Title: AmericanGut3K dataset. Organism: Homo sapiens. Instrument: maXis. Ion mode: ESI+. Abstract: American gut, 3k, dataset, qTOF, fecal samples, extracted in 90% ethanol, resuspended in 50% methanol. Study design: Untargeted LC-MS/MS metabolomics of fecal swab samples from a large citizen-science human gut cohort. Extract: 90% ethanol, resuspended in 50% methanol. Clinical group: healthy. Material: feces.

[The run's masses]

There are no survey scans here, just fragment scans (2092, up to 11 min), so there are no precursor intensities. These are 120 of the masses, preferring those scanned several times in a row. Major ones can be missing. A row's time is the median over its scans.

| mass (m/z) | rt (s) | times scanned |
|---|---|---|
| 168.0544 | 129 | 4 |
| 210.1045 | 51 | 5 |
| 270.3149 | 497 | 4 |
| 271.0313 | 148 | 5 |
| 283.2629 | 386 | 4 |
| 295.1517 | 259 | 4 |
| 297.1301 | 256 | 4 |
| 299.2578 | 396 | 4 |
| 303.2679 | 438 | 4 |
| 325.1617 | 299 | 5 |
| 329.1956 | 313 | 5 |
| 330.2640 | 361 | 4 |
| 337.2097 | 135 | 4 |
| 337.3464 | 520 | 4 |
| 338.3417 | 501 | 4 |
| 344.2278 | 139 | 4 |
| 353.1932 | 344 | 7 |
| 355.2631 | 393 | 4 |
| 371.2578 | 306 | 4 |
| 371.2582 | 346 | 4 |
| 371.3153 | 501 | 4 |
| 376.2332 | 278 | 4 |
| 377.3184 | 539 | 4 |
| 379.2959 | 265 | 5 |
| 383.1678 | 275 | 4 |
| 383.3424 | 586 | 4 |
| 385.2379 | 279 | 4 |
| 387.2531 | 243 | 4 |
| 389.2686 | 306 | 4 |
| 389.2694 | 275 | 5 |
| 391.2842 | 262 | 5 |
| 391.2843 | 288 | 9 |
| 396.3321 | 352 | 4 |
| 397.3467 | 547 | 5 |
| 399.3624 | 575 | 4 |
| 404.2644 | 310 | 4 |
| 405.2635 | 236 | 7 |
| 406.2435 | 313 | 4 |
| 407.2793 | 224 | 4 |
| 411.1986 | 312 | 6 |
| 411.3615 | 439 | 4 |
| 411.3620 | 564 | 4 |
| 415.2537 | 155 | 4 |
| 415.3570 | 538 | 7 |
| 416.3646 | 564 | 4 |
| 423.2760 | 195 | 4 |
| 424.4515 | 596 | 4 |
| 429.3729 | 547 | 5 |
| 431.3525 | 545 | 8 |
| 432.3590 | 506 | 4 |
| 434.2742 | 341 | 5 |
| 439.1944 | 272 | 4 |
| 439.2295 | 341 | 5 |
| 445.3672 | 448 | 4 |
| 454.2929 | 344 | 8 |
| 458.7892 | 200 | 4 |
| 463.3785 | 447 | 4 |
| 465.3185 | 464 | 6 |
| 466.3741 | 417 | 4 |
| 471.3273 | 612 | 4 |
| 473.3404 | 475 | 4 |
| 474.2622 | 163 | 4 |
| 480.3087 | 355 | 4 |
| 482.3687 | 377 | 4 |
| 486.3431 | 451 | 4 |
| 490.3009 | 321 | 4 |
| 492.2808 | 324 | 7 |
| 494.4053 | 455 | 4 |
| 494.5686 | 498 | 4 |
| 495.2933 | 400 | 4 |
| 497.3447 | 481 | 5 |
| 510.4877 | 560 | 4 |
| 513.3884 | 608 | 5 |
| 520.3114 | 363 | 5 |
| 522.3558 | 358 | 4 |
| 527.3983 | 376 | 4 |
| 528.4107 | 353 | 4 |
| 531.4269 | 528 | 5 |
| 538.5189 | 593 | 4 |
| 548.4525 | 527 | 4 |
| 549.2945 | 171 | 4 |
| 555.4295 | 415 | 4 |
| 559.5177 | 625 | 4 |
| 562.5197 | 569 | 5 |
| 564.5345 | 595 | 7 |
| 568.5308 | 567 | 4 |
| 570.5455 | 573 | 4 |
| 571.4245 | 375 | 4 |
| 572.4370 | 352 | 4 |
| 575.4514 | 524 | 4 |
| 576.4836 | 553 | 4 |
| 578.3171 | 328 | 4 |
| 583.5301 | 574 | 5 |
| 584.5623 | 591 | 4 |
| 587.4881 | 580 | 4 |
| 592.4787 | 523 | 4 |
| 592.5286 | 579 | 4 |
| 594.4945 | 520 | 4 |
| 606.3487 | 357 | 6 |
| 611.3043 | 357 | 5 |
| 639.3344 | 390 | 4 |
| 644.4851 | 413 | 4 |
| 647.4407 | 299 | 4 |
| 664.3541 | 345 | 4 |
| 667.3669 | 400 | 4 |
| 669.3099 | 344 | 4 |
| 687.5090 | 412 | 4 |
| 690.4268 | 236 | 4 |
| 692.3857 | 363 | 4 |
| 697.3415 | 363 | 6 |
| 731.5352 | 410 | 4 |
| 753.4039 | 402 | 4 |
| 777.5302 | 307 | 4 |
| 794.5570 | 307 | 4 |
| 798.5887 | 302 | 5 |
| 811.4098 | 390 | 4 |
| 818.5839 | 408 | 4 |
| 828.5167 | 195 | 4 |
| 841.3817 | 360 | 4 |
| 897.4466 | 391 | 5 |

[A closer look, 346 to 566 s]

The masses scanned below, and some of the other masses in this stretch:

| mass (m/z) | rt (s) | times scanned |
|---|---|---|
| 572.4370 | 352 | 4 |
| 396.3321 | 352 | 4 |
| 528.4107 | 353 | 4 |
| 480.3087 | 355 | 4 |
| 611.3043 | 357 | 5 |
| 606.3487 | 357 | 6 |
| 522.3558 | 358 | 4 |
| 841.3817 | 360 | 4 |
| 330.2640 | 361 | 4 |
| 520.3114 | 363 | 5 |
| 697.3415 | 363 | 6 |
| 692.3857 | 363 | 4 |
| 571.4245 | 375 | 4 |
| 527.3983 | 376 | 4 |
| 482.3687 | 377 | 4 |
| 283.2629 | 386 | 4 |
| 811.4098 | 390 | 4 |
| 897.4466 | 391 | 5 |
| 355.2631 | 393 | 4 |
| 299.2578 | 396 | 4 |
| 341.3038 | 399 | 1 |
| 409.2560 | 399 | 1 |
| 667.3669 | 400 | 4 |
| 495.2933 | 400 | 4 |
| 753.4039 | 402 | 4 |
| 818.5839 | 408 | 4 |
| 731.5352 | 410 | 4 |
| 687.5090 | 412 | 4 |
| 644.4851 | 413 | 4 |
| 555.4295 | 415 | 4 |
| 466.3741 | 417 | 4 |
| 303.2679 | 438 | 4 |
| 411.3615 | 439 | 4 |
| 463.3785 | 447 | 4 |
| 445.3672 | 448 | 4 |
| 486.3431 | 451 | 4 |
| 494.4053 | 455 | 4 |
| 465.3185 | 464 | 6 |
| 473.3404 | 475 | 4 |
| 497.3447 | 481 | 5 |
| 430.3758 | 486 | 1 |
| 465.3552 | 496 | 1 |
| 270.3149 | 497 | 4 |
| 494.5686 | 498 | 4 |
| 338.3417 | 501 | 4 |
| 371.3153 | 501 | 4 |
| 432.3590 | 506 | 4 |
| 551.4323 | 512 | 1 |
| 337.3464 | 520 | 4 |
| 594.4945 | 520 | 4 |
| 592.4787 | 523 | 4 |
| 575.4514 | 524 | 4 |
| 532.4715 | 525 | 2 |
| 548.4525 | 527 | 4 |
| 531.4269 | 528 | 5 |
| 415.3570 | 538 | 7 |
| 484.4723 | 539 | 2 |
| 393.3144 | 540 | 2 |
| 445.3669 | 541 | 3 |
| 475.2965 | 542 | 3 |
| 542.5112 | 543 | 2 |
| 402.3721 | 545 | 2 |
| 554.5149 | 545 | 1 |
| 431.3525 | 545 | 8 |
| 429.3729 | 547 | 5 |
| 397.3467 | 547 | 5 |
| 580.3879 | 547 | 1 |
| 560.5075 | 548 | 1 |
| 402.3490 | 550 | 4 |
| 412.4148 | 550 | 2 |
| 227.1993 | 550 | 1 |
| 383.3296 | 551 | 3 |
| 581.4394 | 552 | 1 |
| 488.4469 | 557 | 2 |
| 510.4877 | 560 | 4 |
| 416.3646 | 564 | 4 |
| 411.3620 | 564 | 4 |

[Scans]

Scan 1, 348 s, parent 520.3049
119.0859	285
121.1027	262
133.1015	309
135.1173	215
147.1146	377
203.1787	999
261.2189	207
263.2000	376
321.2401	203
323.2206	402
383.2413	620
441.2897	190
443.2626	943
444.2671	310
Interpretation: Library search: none. Formula: undetermined. Fragments with one fitting formula: 135.1173 C10H15+, 133.1015 C10H13+, 119.0859 C9H11+.

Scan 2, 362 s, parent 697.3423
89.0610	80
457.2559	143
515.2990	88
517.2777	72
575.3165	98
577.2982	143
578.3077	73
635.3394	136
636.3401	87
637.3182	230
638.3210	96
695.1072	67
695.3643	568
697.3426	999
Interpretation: Tentative composition C33H54NaO14+. This scan alone may not settle the call. (p = 0.80)

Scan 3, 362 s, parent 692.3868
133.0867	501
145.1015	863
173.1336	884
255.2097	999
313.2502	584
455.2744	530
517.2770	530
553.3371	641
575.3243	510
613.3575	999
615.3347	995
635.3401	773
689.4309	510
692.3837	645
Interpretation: Tentative composition C33H58NO14+. This scan alone may not settle the call. (p = 0.80)

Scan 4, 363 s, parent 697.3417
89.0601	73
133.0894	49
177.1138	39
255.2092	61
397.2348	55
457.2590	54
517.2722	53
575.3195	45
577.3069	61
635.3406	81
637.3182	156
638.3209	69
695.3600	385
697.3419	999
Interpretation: Tentative composition C33H54NaO14+. This scan alone may not settle the call.

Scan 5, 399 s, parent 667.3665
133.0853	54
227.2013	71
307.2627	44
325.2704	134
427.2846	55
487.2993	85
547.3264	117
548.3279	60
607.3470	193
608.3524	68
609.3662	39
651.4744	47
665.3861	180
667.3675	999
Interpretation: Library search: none. Formula: undetermined. Mass differences fit C2H4O2 to 607.3470.

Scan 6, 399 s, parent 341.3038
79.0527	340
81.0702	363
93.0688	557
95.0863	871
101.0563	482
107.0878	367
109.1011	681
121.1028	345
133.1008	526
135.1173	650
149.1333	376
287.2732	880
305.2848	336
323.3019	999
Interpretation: Assigned ions: 287.2732 C21H35+, 135.1173 C10H15+, 109.1011 C8H13+, 95.0863 C7H11+. Ion formula C21H41O3+; adduct and structure open. (p = 0.99)

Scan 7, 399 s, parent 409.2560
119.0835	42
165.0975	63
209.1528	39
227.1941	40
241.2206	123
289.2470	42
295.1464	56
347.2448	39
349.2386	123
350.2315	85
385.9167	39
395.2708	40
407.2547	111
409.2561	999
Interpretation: Tentative composition C23H37O6+. This scan alone may not settle the call.

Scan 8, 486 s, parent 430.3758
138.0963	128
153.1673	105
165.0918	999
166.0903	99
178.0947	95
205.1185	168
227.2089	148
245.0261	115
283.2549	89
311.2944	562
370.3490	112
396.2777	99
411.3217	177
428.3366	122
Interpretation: Tentative composition C29H49O2+. What was isolated is the M+1 isotope of that ion. (p = 0.75)

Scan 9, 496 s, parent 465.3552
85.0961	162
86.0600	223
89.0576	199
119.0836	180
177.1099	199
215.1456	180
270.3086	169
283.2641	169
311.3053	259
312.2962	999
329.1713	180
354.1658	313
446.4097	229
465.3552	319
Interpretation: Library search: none. Formula: undetermined. Fragments with one fitting formula: 86.0600 C4H8NO+.

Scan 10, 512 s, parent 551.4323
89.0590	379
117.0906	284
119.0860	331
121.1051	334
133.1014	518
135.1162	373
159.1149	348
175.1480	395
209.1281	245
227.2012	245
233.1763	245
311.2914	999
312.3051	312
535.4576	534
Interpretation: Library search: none. Formula: undetermined. Fragments with one fitting formula: 135.1162 C10H15+, 133.1014 C10H13+, 119.0860 C9H11+, 89.0590 C4H9O2+. Often a marker: 89.0590 (polyethylene glycol unit); isomers are possible.

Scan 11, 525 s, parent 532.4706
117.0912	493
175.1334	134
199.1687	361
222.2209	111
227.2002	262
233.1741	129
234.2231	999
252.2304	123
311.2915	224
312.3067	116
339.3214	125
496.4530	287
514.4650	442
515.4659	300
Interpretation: Tentative composition C34H62NO3+.

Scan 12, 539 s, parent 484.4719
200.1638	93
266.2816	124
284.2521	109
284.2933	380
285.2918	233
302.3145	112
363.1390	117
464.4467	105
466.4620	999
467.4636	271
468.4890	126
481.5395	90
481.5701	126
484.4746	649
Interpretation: Assigned ions: 466.4620 C30H60NO2+, 284.2933 C18H38NO+, 200.1638 C11H22NO2+. Ion C30H62NO3+, likely [M+H]+ of C30H61NO3; structure open. (p = 0.98) Class: Sphingolipids.

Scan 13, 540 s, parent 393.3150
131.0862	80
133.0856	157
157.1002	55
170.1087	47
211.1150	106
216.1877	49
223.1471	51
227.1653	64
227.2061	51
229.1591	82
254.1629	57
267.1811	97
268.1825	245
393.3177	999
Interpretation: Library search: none. Formula: undetermined. Fragments with one fitting formula: 157.1002 C12H13+, 131.0862 C10H11+.

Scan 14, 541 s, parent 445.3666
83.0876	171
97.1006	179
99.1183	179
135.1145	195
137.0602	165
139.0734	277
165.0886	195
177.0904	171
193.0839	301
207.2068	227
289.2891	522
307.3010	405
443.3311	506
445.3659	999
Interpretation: Assigned ions: 289.2891 C21H37+, 177.0904 C11H13O2+, 97.1006 C7H13+. Tentative composition C29H49O3+.

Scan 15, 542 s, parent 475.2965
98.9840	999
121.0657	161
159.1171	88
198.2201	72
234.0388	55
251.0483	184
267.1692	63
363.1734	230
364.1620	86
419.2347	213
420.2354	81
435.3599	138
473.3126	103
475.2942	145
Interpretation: Fragments: 419.2347 C24H36O4P+, 363.1734 C20H28O4P+, 159.1171 C12H15+, 98.9840 H4O4P+. Tentative composition C28H44O4P+. (p = 0.75). Class: Organic phosphoric acids and derivatives.
Chance of each structure for C28H43O4P [M+H]+: bis(2,4-ditert-butylphenyl) hydrogen phosphate, CC(C)(C)c1ccc(OP(=O)(O)Oc2ccc(C(C)(C)C)cc2C(C)(C)C)c(C(C)(C)C)c1 (0.09) | bis(2,6-ditert-butylphenyl) hydrogen phosphate, CC(C)(C)c1cccc(C(C)(C)C)c1OP(=O)(O)Oc1c(C(C)(C)C)cccc1C(C)(C)C (0.04) | CC(C)(C)CC(C)(C)c1ccc(OP(=O)(O)Oc2ccc(C(C)(C)CC(C)(C)C)cc2)cc1 (0.03) | not listed (0.84)

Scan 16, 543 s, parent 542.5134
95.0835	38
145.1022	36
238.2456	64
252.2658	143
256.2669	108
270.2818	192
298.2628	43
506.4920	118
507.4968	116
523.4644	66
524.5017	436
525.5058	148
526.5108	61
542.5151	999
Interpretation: Assigned product ions: 524.5017 C33H66NO3+, 506.4920 C33H64NO2+. Ion C33H68NO4+, likely [M+H]+ of C33H67NO4; structure open.

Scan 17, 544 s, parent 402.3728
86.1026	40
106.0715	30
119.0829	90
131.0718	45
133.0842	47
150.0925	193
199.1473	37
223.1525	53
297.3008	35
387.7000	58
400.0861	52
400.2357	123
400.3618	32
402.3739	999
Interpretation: Tentative composition C27H48NO+. This scan alone may not settle the call.

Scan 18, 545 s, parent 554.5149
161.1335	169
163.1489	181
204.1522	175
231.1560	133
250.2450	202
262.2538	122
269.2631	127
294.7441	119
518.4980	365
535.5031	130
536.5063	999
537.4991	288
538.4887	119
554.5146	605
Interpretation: Tentative composition C34H68NO4+.

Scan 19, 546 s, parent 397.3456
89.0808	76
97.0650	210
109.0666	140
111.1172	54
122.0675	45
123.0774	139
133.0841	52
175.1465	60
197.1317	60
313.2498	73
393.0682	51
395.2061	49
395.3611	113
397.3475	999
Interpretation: Assigned product ions: 197.1317 C15H17+, 111.1172 C8H15+, 97.0650 C6H9O+. Tentative composition C28H45O+.

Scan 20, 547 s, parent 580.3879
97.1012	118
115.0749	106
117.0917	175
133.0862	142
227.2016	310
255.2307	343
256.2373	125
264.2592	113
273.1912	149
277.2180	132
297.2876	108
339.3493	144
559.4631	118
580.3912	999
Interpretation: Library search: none. Formula: undetermined. Fragments with one fitting formula: 133.0862 C6H13O3+, 117.0917 C6H13O2+, 97.1012 C7H13+. Often a marker: 133.0862 (polyethylene glycol unit); isomers are possible.

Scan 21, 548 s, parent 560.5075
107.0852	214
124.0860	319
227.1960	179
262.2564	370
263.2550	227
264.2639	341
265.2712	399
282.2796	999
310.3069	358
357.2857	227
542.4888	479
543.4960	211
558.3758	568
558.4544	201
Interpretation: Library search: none. Formula: undetermined. Fragments with one fitting formula: 124.0860 C6H10N3+, 107.0852 C8H11+.

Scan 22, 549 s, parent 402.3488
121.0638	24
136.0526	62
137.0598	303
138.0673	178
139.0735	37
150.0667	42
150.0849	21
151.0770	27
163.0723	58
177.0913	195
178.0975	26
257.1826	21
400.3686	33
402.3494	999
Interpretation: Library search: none. Candidate ion formulas, none certain: C23H49NO2P+, score 0.14.

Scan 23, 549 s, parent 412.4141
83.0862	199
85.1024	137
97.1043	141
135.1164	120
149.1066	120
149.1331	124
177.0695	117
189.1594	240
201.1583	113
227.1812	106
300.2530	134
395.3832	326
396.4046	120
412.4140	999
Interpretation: Fragments: 149.1331 C11H17+, 135.1164 C10H15+, 83.0862 C6H11+. Tentative composition C26H54NO2+.

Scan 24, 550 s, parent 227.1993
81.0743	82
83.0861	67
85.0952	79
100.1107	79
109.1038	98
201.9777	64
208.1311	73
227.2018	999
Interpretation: Tentative composition C14H27O2+. This scan alone may not settle the call.

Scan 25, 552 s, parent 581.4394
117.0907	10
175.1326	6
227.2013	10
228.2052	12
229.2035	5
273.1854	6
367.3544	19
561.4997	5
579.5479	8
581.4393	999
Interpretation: Tentative composition C32H62NaO7+. This ion alone may not settle the call.

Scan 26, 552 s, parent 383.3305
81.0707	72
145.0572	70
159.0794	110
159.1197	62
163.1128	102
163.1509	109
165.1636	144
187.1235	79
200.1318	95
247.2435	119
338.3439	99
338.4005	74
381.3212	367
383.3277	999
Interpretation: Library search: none. Formula: undetermined. Fragments with one fitting formula: 165.1636 C12H21+.

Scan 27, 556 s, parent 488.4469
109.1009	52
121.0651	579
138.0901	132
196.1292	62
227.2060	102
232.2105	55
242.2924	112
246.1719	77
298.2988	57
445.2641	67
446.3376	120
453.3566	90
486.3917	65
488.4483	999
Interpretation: Tentative composition C32H58NO2+.

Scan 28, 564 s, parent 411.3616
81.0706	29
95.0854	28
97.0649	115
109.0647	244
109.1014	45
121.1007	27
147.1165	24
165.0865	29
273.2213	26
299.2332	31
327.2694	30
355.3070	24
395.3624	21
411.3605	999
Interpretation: Assigned product ions: 327.2694 C23H35O+, 109.1014 C8H13+, 109.0647 C7H9O+, 97.0649 C6H9O+, 95.0854 C7H11+, 81.0706 C6H9+. Ion formula C29H47O+; adduct and structure open. (p = 0.91). Class: Steroids and steroid derivatives.
Chance of each structure for C29H46O [M+H]+: Stigmasta-4,22-dien-3-one, CCC(C=CC(C)C1CCC2C3CCC4=CC(=O)CCC4(C)C3CCC12C)C(C)C (0.14) | CC(C)=C(C)CCC(C)C1CCC2C3C(C)CC4=CC(=O)CCC4(C)C3CCC12C (0.06) | CCC(=CCC(C)C)C(C)C1CCC2C3CCC4=CC(=O)CCC4(C)C3CCC12C (0.05) | C=C(CCC(C)C1CCC2C3CCC4=CC(=O)CCC4(C)C3CCC12C)C(C)(C)C (0.04) | C=C(CCC(C)C1CCC2C3CCC4=CC(=O)CCC4(C)C3CCC12C)C(C)CC (0.04) | not listed (0.67)

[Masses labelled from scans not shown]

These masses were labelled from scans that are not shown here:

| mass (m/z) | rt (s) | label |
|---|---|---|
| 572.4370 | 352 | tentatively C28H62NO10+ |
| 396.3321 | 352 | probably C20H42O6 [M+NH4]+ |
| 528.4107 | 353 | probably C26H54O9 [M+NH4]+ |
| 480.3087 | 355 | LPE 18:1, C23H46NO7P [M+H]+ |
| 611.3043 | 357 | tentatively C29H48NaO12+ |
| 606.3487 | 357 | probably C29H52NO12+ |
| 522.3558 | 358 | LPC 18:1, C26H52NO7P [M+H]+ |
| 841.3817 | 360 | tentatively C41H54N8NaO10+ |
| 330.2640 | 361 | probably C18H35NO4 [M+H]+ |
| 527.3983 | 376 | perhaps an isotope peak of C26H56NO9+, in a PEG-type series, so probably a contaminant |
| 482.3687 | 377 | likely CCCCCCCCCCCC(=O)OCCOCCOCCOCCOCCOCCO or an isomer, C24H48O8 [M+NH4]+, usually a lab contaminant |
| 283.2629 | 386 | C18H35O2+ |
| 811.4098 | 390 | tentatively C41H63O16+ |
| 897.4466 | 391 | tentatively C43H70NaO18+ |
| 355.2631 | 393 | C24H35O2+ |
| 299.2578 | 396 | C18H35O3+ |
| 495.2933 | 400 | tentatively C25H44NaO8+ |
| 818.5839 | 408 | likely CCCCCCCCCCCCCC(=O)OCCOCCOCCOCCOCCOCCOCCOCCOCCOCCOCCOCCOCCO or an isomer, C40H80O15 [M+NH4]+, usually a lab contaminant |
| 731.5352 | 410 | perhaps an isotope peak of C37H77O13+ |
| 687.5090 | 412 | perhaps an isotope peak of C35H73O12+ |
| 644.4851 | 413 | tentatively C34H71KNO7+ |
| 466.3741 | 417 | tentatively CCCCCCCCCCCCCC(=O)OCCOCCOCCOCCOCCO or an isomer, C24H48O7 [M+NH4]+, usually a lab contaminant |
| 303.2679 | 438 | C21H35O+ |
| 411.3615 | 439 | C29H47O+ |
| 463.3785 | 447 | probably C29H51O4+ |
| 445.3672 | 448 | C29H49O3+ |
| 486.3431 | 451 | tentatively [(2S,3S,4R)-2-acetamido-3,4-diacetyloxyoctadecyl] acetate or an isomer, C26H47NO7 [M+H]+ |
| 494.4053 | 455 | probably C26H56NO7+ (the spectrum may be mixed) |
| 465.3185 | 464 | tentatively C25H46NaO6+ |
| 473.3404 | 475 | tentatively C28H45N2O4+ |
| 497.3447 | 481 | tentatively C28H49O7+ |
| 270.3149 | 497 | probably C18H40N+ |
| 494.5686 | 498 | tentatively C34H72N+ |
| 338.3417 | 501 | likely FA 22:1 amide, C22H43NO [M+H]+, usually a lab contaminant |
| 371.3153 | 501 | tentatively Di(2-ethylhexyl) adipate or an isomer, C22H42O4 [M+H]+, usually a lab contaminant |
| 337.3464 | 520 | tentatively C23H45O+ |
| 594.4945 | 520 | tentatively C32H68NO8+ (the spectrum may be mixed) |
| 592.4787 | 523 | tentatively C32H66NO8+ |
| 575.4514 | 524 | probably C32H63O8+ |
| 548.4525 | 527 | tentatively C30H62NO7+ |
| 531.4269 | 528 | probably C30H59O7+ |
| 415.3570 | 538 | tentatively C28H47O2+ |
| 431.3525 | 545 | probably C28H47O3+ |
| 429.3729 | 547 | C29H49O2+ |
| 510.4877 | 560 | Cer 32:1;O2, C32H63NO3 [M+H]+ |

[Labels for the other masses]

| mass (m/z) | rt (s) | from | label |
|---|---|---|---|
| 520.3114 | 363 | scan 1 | unlabelled |
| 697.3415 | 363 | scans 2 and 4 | tentatively C33H54NaO14+ |
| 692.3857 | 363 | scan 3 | tentatively C33H58NO14+ |
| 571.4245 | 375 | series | probably a PEG-type polymer or detergent, one of a series 44.026 Da apart in neutral mass |
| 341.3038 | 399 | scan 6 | C21H41O3+ |
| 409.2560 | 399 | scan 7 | tentatively C23H37O6+ |
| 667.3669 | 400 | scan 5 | unlabelled |
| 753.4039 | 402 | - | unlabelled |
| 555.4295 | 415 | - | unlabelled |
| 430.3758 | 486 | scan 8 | perhaps an isotope peak of C29H49O2+ |
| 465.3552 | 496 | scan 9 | unlabelled |
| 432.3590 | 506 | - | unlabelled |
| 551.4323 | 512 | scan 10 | unlabelled |
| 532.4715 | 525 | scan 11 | tentatively C34H62NO3+ |
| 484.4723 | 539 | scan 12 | probably C30H61NO3 [M+H]+ |
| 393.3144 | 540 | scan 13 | unlabelled |
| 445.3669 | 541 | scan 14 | tentatively C29H49O3+ |
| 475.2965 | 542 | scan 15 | tentatively C28H44O4P+ |
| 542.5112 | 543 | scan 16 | probably C33H67NO4 [M+H]+ |
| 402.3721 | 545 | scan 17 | tentatively C27H48NO+ |
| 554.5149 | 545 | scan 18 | tentatively C34H68NO4+ |
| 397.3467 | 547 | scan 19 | tentatively C28H45O+ |
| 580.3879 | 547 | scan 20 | unlabelled |
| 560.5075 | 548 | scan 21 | unlabelled |
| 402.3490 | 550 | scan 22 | unlabelled |
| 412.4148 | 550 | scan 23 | tentatively C26H54NO2+ |
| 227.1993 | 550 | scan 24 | tentatively C14H27O2+ |
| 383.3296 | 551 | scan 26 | unlabelled |
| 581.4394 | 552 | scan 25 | tentatively C32H62NaO7+ |
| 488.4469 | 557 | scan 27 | tentatively C32H58NO2+ |
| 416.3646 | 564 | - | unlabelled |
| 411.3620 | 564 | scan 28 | C29H47O+ |